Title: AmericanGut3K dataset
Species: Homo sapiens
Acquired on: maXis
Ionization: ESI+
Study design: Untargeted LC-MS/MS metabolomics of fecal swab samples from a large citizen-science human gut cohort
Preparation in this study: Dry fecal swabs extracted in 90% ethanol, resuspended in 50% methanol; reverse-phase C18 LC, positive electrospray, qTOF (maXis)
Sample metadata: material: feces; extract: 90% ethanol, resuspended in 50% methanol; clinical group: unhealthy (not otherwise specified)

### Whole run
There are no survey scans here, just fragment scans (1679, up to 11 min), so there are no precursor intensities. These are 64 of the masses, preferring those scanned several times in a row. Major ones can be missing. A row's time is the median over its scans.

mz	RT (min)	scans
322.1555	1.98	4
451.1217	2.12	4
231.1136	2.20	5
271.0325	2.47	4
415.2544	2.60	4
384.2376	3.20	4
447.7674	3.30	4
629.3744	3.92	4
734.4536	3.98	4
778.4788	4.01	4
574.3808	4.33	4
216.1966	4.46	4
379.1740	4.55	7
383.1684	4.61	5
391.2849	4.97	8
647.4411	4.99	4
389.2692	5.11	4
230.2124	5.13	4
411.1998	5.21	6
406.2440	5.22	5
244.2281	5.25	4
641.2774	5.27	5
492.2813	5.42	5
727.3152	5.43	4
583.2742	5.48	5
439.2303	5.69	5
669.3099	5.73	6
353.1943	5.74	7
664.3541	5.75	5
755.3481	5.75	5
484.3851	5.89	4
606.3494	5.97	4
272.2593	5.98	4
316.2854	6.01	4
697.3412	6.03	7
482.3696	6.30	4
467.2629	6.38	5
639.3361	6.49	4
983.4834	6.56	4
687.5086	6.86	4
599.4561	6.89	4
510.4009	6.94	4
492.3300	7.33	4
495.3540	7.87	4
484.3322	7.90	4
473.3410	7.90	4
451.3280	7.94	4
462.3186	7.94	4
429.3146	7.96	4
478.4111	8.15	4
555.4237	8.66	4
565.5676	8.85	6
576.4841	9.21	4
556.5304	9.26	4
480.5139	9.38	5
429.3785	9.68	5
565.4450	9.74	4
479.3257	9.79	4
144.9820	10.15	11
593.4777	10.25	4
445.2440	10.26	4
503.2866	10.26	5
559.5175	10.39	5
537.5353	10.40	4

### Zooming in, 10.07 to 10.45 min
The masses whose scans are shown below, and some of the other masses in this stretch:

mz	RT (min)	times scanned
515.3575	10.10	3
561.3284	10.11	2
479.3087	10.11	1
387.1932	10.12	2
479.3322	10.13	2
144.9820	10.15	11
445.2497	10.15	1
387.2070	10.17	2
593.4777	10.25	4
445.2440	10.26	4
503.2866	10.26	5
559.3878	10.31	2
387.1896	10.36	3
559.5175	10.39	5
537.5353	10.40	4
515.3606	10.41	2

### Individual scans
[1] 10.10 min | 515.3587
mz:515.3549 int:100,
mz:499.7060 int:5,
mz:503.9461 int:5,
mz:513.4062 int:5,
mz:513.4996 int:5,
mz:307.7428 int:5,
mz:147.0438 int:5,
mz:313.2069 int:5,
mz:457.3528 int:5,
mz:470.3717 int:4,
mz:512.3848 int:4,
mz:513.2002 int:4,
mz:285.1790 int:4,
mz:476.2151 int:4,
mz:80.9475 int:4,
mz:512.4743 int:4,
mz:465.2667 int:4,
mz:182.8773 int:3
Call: Ion formula probably C28H51O8+. This scan alone may not settle the call.

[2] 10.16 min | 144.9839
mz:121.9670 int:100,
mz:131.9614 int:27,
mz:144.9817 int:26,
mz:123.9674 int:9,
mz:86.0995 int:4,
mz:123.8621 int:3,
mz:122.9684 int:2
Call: Ion formula probably C5H2N2NaS+. This scan alone may not settle the call. Much of the strong signal is not assigned to this ion.

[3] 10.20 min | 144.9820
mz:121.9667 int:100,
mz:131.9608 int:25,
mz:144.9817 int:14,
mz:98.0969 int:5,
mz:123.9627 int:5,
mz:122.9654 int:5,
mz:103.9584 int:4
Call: Reads as inorganic or metal-containing ion. Estimated probability 0.80.

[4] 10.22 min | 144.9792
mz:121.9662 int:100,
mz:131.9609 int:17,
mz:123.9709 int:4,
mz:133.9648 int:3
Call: Reads as inorganic or metal-containing ion. This scan alone may not settle the call. Estimated probability 0.67.

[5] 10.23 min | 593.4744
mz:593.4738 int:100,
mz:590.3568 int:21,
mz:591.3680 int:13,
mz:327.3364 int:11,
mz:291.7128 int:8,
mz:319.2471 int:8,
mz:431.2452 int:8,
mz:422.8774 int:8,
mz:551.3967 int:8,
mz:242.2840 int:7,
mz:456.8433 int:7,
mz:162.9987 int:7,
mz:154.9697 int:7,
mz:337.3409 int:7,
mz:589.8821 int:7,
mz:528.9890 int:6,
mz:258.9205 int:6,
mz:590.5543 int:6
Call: Ion formula probably C36H65O6+. This scan alone may not settle the call.

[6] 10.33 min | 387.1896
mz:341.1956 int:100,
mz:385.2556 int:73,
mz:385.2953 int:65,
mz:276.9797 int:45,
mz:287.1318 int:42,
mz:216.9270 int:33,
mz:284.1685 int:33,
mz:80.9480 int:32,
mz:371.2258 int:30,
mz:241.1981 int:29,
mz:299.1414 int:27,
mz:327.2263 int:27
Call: Ion formula probably C21H27N2O5+. This scan alone may not settle the call.

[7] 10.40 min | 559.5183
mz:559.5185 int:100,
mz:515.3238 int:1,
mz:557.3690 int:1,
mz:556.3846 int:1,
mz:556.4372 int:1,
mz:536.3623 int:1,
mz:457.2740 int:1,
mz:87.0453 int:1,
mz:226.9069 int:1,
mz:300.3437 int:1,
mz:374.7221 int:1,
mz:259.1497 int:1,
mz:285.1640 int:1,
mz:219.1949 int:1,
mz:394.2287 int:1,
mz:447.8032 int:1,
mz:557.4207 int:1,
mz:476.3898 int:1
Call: Ion formula probably C34H68N2NaO2+. This ion alone may not settle the call.

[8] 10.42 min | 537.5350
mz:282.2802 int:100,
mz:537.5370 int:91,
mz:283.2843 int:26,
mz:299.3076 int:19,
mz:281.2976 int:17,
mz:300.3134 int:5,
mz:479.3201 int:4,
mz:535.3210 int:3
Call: C34H69N2O2+; most likely C34H68N2O2 as [M+H]+. No structure assigned. This scan alone may not settle the call. Estimated probability 0.74.
Ranked candidates for C34H68N2O2 [M+H]+: N-[2-(hexadecanoylamino)ethyl]hexadecanamide, CCCCCCCCCCCCCCCC(=O)NCCNC(=O)CCCCCCCCCCCCCCC 0.16; 2-hexyl-N-[2-(2-hexyldecanoylamino)ethyl]decanamide, CCCCCCCCC(CCCCCC)C(=O)NCCNC(=O)C(CCCCCC)CCCCCCCC 0.03; not listed 0.81
Peak assignments: 282.2802 = C18H36NO+; 537.5370 = precursor

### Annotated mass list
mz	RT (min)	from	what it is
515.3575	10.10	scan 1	tentatively C28H51O8+
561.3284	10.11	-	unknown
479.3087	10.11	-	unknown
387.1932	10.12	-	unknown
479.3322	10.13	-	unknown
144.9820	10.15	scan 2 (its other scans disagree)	tentatively C5H2N2NaS+ (the spectrum may be mixed)
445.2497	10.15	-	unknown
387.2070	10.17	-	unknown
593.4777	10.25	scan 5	tentatively C36H65O6+
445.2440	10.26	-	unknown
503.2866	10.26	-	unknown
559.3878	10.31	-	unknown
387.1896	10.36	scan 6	tentatively C21H27N2O5+
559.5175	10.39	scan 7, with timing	probably [M+Na]+ of the molecule that gives 537.5353 (C34H68N2O2)
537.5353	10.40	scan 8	probably C34H68N2O2 [M+H]+
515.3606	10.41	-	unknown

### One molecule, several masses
- At 10.40 min, 2 masses probably come from one molecule, C34H68N2O2: 537.5353 [M+H]+ and 559.5175 [M+Na]+.